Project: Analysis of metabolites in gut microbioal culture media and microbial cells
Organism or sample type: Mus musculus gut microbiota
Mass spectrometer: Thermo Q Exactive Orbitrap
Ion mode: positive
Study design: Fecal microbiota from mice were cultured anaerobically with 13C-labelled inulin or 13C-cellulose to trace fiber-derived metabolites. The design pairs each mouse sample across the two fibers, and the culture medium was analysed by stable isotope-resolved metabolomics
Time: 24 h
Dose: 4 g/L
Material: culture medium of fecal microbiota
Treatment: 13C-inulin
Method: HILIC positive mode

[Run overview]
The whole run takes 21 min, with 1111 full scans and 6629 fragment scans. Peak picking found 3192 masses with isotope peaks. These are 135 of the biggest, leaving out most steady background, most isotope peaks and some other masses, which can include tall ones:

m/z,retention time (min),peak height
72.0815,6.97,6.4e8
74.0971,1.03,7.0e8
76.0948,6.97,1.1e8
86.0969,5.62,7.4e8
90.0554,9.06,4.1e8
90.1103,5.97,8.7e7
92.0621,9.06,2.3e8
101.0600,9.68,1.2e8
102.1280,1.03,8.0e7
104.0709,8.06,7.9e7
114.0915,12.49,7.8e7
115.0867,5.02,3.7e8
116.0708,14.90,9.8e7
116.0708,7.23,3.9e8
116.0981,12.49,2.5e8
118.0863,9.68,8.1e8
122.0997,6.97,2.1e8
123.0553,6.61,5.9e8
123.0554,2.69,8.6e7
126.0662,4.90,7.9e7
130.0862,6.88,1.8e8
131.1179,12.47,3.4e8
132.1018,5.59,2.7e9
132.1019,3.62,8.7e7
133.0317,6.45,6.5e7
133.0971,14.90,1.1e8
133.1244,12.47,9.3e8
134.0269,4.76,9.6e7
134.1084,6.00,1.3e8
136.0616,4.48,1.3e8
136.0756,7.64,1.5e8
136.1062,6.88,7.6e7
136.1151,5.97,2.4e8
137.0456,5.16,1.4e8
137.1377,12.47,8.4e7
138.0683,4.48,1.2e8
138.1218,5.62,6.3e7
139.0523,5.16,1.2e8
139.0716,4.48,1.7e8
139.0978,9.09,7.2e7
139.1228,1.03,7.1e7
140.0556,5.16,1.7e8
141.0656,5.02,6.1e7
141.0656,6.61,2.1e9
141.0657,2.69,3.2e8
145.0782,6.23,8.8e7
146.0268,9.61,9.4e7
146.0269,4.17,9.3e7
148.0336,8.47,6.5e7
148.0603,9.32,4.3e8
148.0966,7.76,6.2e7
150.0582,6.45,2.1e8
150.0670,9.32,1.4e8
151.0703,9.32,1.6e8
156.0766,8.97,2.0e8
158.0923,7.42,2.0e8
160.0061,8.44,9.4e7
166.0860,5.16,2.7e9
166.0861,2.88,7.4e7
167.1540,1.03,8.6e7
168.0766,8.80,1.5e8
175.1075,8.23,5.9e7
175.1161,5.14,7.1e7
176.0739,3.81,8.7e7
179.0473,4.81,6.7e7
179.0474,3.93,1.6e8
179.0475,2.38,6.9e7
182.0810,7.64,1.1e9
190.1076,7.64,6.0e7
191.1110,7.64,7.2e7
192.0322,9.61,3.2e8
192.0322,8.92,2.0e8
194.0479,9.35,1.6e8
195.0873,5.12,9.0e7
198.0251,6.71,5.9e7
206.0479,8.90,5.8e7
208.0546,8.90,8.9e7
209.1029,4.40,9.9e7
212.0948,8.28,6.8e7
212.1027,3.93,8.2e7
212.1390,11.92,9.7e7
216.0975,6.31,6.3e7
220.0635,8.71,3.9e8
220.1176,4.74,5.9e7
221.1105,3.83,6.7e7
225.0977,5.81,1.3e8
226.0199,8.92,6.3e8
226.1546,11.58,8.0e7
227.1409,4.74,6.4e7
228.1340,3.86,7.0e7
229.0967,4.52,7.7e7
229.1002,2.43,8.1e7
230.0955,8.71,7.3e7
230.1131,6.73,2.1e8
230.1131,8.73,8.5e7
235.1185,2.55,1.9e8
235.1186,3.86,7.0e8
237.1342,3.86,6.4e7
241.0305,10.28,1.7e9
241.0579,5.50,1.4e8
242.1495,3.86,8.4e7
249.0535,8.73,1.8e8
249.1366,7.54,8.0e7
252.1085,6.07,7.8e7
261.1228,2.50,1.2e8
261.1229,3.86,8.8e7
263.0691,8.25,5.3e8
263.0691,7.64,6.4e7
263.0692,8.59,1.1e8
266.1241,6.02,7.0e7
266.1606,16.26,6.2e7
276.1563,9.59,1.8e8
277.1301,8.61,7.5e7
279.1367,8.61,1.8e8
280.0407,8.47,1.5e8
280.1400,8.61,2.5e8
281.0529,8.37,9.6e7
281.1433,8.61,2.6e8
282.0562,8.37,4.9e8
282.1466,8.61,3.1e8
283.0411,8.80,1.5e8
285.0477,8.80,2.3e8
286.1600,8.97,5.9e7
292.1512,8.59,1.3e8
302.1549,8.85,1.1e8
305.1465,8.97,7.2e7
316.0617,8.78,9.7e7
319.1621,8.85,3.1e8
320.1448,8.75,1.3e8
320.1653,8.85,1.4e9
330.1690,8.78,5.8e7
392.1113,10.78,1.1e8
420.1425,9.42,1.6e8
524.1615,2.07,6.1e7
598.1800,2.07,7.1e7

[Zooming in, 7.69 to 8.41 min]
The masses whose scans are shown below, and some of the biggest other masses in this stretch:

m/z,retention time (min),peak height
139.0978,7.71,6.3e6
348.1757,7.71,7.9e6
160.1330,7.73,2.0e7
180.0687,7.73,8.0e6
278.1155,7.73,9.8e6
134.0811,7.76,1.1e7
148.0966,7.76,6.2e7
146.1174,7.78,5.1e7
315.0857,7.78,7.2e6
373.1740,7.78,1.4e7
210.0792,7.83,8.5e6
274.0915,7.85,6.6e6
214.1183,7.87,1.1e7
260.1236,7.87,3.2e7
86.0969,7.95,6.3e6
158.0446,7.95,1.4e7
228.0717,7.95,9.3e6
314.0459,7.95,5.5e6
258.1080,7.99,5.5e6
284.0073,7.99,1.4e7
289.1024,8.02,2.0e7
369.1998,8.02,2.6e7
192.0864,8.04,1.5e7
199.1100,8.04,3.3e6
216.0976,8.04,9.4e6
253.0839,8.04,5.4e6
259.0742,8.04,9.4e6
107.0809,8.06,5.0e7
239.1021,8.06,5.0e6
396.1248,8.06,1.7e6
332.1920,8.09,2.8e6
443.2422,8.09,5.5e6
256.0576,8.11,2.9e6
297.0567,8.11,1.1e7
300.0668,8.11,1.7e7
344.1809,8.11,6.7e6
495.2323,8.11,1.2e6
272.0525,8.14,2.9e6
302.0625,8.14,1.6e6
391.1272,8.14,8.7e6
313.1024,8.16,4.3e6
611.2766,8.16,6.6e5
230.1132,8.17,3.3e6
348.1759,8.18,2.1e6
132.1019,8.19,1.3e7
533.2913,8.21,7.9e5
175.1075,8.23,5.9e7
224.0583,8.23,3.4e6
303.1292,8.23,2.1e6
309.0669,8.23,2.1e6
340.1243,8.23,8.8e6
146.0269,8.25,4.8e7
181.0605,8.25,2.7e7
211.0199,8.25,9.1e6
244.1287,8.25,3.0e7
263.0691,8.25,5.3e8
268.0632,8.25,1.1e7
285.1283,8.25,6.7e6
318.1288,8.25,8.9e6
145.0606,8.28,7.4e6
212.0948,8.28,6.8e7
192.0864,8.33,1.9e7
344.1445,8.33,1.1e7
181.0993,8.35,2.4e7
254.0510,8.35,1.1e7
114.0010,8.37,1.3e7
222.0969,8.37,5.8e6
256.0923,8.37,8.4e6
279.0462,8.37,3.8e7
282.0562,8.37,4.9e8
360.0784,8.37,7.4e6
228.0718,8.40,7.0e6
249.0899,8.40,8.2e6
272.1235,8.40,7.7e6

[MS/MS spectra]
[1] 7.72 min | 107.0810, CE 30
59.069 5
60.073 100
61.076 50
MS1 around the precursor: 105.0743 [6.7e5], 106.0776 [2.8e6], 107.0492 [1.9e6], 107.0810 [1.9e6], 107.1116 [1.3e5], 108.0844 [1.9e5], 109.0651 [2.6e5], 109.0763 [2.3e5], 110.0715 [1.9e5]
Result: Best ion formula, uncertain: C3H11N2O2+. This ion alone may not settle the call. Much of the strong signal is not assigned to this ion. The spectrum may be mixed.

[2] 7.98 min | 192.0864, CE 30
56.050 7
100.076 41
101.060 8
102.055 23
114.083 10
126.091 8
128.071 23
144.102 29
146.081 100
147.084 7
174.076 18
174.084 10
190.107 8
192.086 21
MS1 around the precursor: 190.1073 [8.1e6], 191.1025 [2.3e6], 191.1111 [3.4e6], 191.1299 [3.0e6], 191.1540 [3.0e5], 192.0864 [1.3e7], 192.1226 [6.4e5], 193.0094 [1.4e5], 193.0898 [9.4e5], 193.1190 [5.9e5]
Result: C7H14NO5+; most likely C7H13NO5 as [M+H]+. No structure assigned. (p = 0.96).
Chance of each structure for C7H13NO5 [M+H]+: CC(NC(C(=O)O)C(C)O)C(=O)O 0.20; none of these 0.80
Annotated peaks: 192.086 C7H14NO5+ (precursor); 174.076 C7H12NO4+ (loss of H2O); 146.081 C6H12NO3+ (loss of CH2O2); 128.071 C6H10NO2+ (loss of CH2O2 + H2O); 102.055 C4H8NO2+ (loss of C3H6O3); 101.060 C5H9O2+ (loss of C2H5NO3); 100.076 C5H10NO+ (loss of C2H4O4); 56.050 C3H6N+

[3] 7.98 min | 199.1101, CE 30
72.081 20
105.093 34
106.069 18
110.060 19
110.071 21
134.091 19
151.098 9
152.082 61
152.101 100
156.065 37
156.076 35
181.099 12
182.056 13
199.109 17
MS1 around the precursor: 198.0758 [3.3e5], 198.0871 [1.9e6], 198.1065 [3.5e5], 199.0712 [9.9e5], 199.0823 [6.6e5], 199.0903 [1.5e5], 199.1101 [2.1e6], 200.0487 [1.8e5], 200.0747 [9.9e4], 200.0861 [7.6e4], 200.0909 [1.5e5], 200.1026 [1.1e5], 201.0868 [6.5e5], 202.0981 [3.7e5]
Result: Mass differences fit H2O to 181.099. Fragments with one fitting formula: 72.081 C4H10N+. No confident formula. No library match.

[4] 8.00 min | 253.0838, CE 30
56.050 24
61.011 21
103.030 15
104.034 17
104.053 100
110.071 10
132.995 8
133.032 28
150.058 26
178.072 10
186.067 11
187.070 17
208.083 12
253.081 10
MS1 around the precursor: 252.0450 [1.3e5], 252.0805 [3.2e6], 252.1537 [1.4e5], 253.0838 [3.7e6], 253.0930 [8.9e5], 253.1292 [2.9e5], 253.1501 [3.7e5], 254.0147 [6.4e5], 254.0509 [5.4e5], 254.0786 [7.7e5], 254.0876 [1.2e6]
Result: Fragments with one fitting formula: 110.071 C5H8N3+, 104.034 C3H6NO3+. No confident formula. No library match.

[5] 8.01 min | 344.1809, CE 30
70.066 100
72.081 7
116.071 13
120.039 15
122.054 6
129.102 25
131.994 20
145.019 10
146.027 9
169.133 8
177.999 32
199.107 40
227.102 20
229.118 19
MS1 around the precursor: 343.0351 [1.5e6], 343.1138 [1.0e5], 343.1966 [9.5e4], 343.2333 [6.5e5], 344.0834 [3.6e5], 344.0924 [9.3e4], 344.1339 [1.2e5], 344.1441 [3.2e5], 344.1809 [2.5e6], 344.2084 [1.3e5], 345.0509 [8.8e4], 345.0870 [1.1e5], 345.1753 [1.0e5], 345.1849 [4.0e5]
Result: C15H26N3O6+; most likely C15H25N3O6 as [M+H]+. No structure assigned. (p = 0.97).
Annotated peaks: 229.118 C10H17N2O4+; 227.102 C10H15N2O4+; 199.107 C9H15N2O3+; 169.133 C9H17N2O+; 131.994 C3H2NO5+; 129.102 C6H13N2O+; 116.071 C5H10NO2+; 72.081 C4H10N+; 70.066 C4H8N+

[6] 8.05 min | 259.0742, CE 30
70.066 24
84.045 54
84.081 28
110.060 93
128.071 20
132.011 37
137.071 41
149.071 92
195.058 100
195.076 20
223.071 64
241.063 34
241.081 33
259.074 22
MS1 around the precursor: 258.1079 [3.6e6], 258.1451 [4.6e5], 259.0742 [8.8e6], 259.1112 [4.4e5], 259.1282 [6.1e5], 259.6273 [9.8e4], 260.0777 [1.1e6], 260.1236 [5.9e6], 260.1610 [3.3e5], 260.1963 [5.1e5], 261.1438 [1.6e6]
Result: Best ion formula, uncertain: C10H15N2O4S+. (p = 0.82).
Annotated peaks: 259.074 C10H15N2O4S+ (precursor); 241.063 C10H13N2O3S+ (loss of H2O); 223.071 C10H11N2O4+; 195.076 C9H11N2O3+ (loss of CH4OS); 195.058 C9H11N2OS+ (loss of CH2O2 + H2O); 149.071 C8H9N2O+; 137.071 C7H9N2O+; 132.011 C4H6NO2S+; 128.071 C6H10NO2+; 110.060 C6H8NO+; 84.081 C5H10N+; 84.045 C4H6NO+; 70.066 C4H8N+

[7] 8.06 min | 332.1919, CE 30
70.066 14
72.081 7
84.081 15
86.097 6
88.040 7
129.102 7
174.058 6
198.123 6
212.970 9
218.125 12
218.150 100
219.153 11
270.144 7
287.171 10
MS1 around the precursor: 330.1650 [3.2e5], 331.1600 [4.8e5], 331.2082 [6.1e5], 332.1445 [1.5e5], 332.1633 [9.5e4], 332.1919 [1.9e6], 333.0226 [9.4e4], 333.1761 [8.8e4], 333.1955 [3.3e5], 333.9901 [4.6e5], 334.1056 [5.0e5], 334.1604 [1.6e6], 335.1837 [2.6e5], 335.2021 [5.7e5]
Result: Candidate ion formulas, none certain: C13H26N5O5+, score 0.89. If right, neutral C13H25N5O5, [M+H]+. Under C13H26N5O5+: fragments: 287.171 C12H23N4O4+, 270.144 C12H20N3O4+, 218.150 C9H20N3O3+, 218.125 C7H16N5O3+, 198.123 C9H16N3O2+, 129.102 C6H13N2O+, 88.040 C3H6NO2+, 86.097 C5H12N+, 84.081 C5H10N+, 72.081 C4H10N+, 70.066 C4H8N+. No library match.

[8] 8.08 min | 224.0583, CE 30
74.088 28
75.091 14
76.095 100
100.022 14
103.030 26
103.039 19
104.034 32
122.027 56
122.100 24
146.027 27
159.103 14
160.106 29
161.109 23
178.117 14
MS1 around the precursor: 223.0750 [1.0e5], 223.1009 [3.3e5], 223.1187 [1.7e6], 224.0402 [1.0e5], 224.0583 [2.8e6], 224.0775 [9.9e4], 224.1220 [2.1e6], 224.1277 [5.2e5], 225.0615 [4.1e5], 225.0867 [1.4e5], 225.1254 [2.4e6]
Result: Best ion formula, uncertain: C7H14NO5S+. This ion alone may not settle the call. Much of the strong signal is not assigned to this ion. The spectrum may be mixed.

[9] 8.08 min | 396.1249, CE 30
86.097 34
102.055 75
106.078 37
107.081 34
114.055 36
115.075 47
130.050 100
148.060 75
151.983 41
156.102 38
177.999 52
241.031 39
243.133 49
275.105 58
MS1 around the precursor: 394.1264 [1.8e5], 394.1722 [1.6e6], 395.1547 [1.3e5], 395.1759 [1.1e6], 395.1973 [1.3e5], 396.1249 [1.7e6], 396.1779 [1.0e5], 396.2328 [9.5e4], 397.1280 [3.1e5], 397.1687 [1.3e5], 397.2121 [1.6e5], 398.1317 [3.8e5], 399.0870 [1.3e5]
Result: Fragments with one fitting formula: 156.102 C8H14NO2+, 130.050 C5H8NO3+, 115.075 C6H11O2+, 114.055 C5H8NO2+, 102.055 C4H8NO2+, 86.097 C5H12N+. Candidate ion formulas, none certain: C13H22N3O11+, score 0.40. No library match.

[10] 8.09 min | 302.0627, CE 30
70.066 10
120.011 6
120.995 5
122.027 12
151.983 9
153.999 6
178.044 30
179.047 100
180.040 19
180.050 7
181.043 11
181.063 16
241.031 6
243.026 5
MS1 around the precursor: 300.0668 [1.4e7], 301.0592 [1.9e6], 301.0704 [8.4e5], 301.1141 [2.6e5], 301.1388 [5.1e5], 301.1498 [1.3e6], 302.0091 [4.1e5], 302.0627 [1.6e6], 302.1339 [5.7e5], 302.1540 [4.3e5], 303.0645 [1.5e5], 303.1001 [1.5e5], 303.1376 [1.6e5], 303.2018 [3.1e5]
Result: Fragments with one fitting formula: 70.066 C4H8N+. No confident formula. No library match.

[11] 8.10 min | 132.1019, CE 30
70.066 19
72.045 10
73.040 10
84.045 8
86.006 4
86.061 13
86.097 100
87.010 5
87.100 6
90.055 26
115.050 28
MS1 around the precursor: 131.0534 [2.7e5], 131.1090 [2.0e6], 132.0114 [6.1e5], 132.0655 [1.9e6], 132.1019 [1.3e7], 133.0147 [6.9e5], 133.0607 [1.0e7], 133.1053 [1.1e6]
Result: C6H14NO2+; most likely C6H13NO2 as [M+H]+. No structure assigned. (p = 0.95).
Chance of each structure for C6H13NO2 [M+H]+: Leucine, CC(C)CC(N)C(=O)O 0.31; Isoleucine, CCC(C)C(N)C(=O)O 0.05; none of these 0.64
Annotated peaks: 90.055 C3H8NO2+ (loss of C3H6); 86.097 C5H12N+ (loss of CH2O2); 86.061 C4H8NO+ (loss of C2H6O); 84.045 C4H6NO+; 72.045 C3H6NO+ (loss of C3H8O); 70.066 C4H8N+ (loss of C2H6O2)

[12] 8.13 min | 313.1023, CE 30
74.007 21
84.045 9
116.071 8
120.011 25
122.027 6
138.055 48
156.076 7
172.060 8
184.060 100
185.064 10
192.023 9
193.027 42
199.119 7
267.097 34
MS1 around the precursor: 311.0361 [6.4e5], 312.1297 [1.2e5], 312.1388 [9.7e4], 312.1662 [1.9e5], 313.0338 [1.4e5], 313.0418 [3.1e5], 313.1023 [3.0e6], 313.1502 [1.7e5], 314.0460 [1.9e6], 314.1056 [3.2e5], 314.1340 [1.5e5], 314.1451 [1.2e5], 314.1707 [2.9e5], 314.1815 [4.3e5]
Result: C13H17N2O7+; most likely C13H16N2O7 as [M+H]+. No structure assigned. (p = 0.77). Class: Carboxylic acids and derivatives.
Annotated peaks: 267.097 C12H15N2O5+ (loss of CH2O2); 184.060 C8H10NO4+; 172.060 C7H10NO4+; 138.055 C7H8NO2+; 116.071 C5H10NO2+; 84.045 C4H6NO+

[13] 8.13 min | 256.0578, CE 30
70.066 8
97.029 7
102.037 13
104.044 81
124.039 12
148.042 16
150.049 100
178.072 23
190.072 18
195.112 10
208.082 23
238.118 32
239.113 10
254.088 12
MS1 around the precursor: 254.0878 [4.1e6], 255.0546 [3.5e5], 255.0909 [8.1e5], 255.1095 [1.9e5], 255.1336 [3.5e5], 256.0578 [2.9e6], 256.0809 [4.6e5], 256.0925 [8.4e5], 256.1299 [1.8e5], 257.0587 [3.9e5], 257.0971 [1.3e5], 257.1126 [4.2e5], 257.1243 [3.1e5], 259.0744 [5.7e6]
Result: Fragments with one fitting formula: 124.039 C6H6NO2+, 97.029 C5H5O2+, 70.066 C4H8N+. No confident formula. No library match.

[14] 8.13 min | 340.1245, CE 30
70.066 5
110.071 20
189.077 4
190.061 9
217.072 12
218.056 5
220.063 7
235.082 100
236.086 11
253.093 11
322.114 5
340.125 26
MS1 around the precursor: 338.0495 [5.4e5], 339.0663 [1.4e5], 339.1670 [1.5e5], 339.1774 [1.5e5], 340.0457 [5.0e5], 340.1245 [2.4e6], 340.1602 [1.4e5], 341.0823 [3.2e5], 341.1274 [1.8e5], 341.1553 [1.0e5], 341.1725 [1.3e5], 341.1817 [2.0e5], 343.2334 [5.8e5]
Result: Ion C13H18N5O6+; neutral C13H17N5O6, RDBE 8; structure open.
Annotated peaks: 340.125 C13H18N5O6+ (precursor); 322.114 C13H16N5O5+ (loss of H2O); 253.093 C10H13N4O4+ (loss of C3H5NO2); 235.082 C10H11N4O3+; 218.056 C10H8N3O3+; 190.061 C9H8N3O2+; 110.071 C5H8N3+; 70.066 C4H8N+

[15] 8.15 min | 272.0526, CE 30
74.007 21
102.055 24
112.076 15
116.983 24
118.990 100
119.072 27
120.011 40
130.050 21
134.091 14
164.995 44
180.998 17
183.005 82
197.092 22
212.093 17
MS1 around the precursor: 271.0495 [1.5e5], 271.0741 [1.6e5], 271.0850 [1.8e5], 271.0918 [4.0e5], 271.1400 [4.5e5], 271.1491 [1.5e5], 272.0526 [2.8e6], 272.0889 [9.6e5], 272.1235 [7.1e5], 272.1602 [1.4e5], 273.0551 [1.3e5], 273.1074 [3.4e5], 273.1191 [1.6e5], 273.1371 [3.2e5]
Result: Fragments with one fitting formula: 130.050 C5H8NO3+, 112.076 C6H10NO+, 102.055 C4H8NO2+. Candidate ion formulas, none certain: C7H15NO8P+, score 0.34; C9H15KNO6+, score 0.13. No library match.

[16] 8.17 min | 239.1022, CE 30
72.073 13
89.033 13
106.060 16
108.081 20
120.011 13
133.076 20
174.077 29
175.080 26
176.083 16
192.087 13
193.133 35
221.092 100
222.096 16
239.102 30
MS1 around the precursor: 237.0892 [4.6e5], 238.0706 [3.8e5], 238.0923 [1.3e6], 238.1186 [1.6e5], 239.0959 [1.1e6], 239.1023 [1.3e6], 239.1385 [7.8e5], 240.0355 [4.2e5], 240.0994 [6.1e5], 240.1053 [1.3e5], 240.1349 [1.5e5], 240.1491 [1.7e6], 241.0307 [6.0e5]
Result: Best ion formula, uncertain: C11H15N2O4+. The spectrum may be mixed.

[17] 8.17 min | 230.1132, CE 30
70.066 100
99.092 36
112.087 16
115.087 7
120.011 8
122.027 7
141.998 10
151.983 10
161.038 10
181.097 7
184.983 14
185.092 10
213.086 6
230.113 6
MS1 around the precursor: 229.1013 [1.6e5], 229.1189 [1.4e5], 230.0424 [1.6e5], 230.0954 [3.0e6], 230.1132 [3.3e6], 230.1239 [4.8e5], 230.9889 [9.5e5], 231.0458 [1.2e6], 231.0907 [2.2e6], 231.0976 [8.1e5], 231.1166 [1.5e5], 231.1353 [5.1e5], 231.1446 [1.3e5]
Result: C9H16N3O4+; most likely C9H15N3O4 as [M+H]+. No structure assigned. (p = 0.97).
Chance of each structure for C9H15N3O4 [M+H]+: prolylasparagine, NC(=O)CC(NC(=O)C1CCCN1)C(=O)O 0.17; none of these 0.83
Annotated peaks: 230.113 C9H16N3O4+ (precursor); 213.086 C9H13N2O4+ (loss of NH3); 185.092 C8H13N2O3+ (loss of CH3NO); 115.087 C5H11N2O+; 112.087 C5H10N3+; 99.092 C5H11N2+; 70.066 C4H8N+

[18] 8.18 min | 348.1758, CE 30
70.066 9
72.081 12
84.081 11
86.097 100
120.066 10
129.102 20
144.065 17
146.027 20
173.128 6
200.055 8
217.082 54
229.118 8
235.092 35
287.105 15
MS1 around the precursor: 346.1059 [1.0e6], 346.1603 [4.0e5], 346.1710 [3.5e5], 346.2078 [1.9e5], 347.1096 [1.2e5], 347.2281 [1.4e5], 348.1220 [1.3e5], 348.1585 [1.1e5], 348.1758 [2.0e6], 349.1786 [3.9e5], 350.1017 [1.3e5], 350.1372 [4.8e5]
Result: C14H26N3O7+; most likely C14H25N3O7 as [M+H]+. No structure assigned. (p = 0.98). Class: Carboxylic acids and derivatives.
Annotated peaks: 235.092 C8H15N2O6+; 229.118 C10H17N2O4+; 217.082 C8H13N2O5+; 200.055 C8H10NO5+; 173.128 C8H17N2O2+; 144.065 C6H10NO3+; 129.102 C6H13N2O+; 120.066 C4H10NO3+; 86.097 C5H12N+; 84.081 C5H10N+; 72.081 C4H10N+; 70.066 C4H8N+

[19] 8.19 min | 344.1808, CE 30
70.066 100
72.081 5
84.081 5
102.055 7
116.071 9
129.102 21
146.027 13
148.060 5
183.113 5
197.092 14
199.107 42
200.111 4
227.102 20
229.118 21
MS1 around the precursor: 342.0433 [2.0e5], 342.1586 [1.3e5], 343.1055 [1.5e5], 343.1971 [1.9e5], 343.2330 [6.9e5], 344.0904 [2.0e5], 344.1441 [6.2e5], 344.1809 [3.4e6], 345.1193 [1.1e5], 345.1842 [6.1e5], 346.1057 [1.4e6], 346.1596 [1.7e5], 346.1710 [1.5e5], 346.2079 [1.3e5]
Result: Likely Pro-Glu-Val, CC(C)C(NC(=O)C(CCC(=O)O)NC(=O)C1CCCN1)C(=O)O or a close isomer (C15H25N3O6, [M+H]+). (p = 0.73).
Annotated peaks: 229.118 C10H17N2O4+; 227.102 C10H15N2O4+; 199.107 C9H15N2O3+; 197.092 C9H13N2O3+; 183.113 C9H15N2O2+; 148.060 C5H10NO4+; 129.102 C6H13N2O+; 116.071 C5H10NO2+; 102.055 C4H8NO2+; 84.081 C5H10N+; 72.081 C4H10N+; 70.066 C4H8N+

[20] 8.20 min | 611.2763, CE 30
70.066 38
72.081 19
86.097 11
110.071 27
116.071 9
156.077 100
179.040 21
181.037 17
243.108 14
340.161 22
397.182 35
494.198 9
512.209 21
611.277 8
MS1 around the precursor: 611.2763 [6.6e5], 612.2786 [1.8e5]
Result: Candidate ion formulas, none certain: C24H43N4O14+, score 0.59; C25H47N4O9S2+, score 0.15. If right, neutral C24H42N4O14, [M+H]+. Under C24H43N4O14+: fragments: 512.209 C19H34N3O13+, 494.198 C19H32N3O12+, 397.182 C15H29N2O10+, 340.161 C13H26NO9+, 156.077 C6H10N3O2+, 116.071 C5H10NO2+, 110.071 C5H8N3+, 86.097 C5H12N+, 72.081 C4H10N+, 70.066 C4H8N+. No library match.

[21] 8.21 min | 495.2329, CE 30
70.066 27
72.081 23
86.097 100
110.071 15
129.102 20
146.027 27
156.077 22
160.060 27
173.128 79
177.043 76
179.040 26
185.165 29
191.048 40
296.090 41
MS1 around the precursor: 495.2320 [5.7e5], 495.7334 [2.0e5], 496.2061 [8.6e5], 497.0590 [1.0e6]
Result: Fragments with one fitting formula: 156.077 C6H10N3O2+, 129.102 C6H13N2O+, 110.071 C5H8N3+, 86.097 C5H12N+, 72.081 C4H10N+, 70.066 C4H8N+. No confident formula. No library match.

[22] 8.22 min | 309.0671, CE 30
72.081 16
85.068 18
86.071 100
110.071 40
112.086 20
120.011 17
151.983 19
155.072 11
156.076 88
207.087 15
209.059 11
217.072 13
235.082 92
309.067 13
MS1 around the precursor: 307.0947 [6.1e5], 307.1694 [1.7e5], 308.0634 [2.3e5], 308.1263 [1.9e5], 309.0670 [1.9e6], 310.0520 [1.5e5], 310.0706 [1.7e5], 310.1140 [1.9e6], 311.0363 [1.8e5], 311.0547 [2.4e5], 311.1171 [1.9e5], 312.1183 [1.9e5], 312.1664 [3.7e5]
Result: Fragments with one fitting formula: 110.071 C5H8N3+, 86.071 C3H8N3+, 72.081 C4H10N+. No confident formula. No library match.

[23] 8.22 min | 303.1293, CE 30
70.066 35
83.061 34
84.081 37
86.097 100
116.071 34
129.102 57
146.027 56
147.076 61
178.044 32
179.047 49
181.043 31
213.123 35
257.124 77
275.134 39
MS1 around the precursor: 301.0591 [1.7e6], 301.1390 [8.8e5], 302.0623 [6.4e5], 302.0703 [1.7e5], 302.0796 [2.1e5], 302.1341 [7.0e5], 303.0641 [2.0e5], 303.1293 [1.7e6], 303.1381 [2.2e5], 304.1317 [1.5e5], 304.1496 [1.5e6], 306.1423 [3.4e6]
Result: Mass differences fit CO to 275.134, CH2O2 to 257.124. Candidate ion formulas, none certain: C11H19N4O6+, score 0.77. If right, neutral C11H18N4O6, [M+H]+. Under C11H19N4O6+: fragment formulas: 275.134 C10H19N4O5+, 257.124 C10H17N4O4+, 213.123 C10H17N2O3+, 147.076 C5H11N2O3+, 129.102 C6H13N2O+, 116.071 C5H10NO2+, 86.097 C5H12N+, 84.081 C5H10N+, 83.061 C4H7N2+, 70.066 C4H8N+. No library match.

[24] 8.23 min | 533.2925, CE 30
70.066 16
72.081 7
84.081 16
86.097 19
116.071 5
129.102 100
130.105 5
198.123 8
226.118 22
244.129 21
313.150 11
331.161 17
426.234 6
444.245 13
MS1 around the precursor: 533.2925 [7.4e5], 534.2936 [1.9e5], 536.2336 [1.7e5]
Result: C22H41N6O9+; most likely C22H40N6O9 as [M+H]+. No structure assigned. (p = 0.95). Class: Carboxylic acids and derivatives.
Annotated peaks: 444.245 C19H34N5O7+ (loss of C3H7NO2); 426.234 C19H32N5O6+; 331.161 C13H23N4O6+; 244.129 C10H18N3O4+; 226.118 C10H16N3O3+; 198.123 C9H16N3O2+; 129.102 C6H13N2O+; 116.071 C5H10NO2+; 86.097 C5H12N+; 84.081 C5H10N+; 72.081 C4H10N+; 70.066 C4H8N+

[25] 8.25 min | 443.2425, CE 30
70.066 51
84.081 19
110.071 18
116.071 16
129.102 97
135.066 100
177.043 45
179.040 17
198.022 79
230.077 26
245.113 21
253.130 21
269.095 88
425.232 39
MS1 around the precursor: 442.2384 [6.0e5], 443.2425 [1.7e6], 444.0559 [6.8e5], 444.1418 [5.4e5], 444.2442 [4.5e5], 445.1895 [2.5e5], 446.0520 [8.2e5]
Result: Mass differences fit H2O to 425.232. Fragments with one fitting formula: 135.066 C6H7N4+, 129.102 C6H13N2O+, 116.071 C5H10NO2+, 110.071 C5H8N3+, 84.081 C5H10N+, 70.066 C4H8N+. No confident formula. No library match.

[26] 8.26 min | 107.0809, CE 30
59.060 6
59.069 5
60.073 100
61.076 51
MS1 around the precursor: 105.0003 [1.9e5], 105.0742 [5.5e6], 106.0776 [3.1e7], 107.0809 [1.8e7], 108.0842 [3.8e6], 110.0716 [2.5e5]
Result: Mass differences fit CH2O2 to 61.076. Fragments with one fitting formula: 61.076 C2H9N2+, 59.060 C2H7N2+. No confident formula. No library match.

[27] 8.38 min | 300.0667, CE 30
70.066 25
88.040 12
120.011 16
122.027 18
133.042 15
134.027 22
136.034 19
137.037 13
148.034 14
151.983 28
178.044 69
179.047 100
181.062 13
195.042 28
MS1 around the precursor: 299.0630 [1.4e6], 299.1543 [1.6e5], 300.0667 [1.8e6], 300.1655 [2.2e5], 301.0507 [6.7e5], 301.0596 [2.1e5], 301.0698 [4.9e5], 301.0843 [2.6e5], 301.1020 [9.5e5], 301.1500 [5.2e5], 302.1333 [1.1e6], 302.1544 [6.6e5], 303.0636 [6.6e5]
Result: Fragments with one fitting formula: 88.040 C3H6NO2+, 70.066 C4H8N+. No confident formula. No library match.

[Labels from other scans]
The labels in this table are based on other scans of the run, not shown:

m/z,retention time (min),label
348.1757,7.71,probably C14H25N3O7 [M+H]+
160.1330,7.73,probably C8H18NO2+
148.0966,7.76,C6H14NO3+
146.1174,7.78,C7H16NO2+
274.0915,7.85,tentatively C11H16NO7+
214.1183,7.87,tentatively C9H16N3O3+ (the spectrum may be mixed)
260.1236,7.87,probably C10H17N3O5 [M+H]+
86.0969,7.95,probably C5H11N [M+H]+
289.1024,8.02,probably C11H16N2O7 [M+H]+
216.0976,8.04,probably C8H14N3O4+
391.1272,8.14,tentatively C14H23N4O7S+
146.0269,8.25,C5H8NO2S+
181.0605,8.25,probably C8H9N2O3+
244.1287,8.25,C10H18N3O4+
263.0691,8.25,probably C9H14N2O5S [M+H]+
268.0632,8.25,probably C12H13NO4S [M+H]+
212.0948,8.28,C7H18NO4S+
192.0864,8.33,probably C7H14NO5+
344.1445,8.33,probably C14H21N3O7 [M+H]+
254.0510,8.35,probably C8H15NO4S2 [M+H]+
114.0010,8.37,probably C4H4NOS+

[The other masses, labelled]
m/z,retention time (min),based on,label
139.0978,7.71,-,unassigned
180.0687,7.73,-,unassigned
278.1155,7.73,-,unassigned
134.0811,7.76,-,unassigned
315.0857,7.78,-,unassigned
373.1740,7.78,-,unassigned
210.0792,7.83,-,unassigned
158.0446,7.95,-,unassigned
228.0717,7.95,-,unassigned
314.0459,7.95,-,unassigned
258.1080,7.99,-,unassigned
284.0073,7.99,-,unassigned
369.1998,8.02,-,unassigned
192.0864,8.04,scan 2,probably C7H13NO5 [M+H]+
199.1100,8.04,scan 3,unassigned
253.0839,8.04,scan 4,unassigned
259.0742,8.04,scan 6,tentatively C10H15N2O4S+
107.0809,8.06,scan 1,tentatively C3H11N2O2+ (the spectrum may be mixed)
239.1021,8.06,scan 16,tentatively C11H15N2O4+ (the spectrum may be mixed)
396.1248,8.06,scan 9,unassigned
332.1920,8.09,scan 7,unassigned
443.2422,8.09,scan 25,unassigned
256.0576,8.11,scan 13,unassigned
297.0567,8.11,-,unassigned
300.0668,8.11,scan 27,unassigned
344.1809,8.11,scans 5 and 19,"likely Pro-Glu-Val or an isomer, C15H25N3O6 [M+H]+"
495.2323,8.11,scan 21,unassigned
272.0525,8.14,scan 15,unassigned
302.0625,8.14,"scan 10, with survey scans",probably an isotope peak of 300.0668
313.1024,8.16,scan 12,probably C13H16N2O7 [M+H]+
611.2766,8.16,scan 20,unassigned
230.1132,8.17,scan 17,probably C9H15N3O4 [M+H]+
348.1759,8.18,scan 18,probably C14H25N3O7 [M+H]+
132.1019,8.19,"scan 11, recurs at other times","probably C6H13NO2 [M+H]+ (perhaps background, or a peak's tail)"
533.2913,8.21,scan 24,probably C22H40N6O9 [M+H]+
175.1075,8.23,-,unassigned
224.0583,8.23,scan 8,tentatively C7H14NO5S+ (the spectrum may be mixed)
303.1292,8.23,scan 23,unassigned
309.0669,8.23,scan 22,unassigned
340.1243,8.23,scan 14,C13H18N5O6+
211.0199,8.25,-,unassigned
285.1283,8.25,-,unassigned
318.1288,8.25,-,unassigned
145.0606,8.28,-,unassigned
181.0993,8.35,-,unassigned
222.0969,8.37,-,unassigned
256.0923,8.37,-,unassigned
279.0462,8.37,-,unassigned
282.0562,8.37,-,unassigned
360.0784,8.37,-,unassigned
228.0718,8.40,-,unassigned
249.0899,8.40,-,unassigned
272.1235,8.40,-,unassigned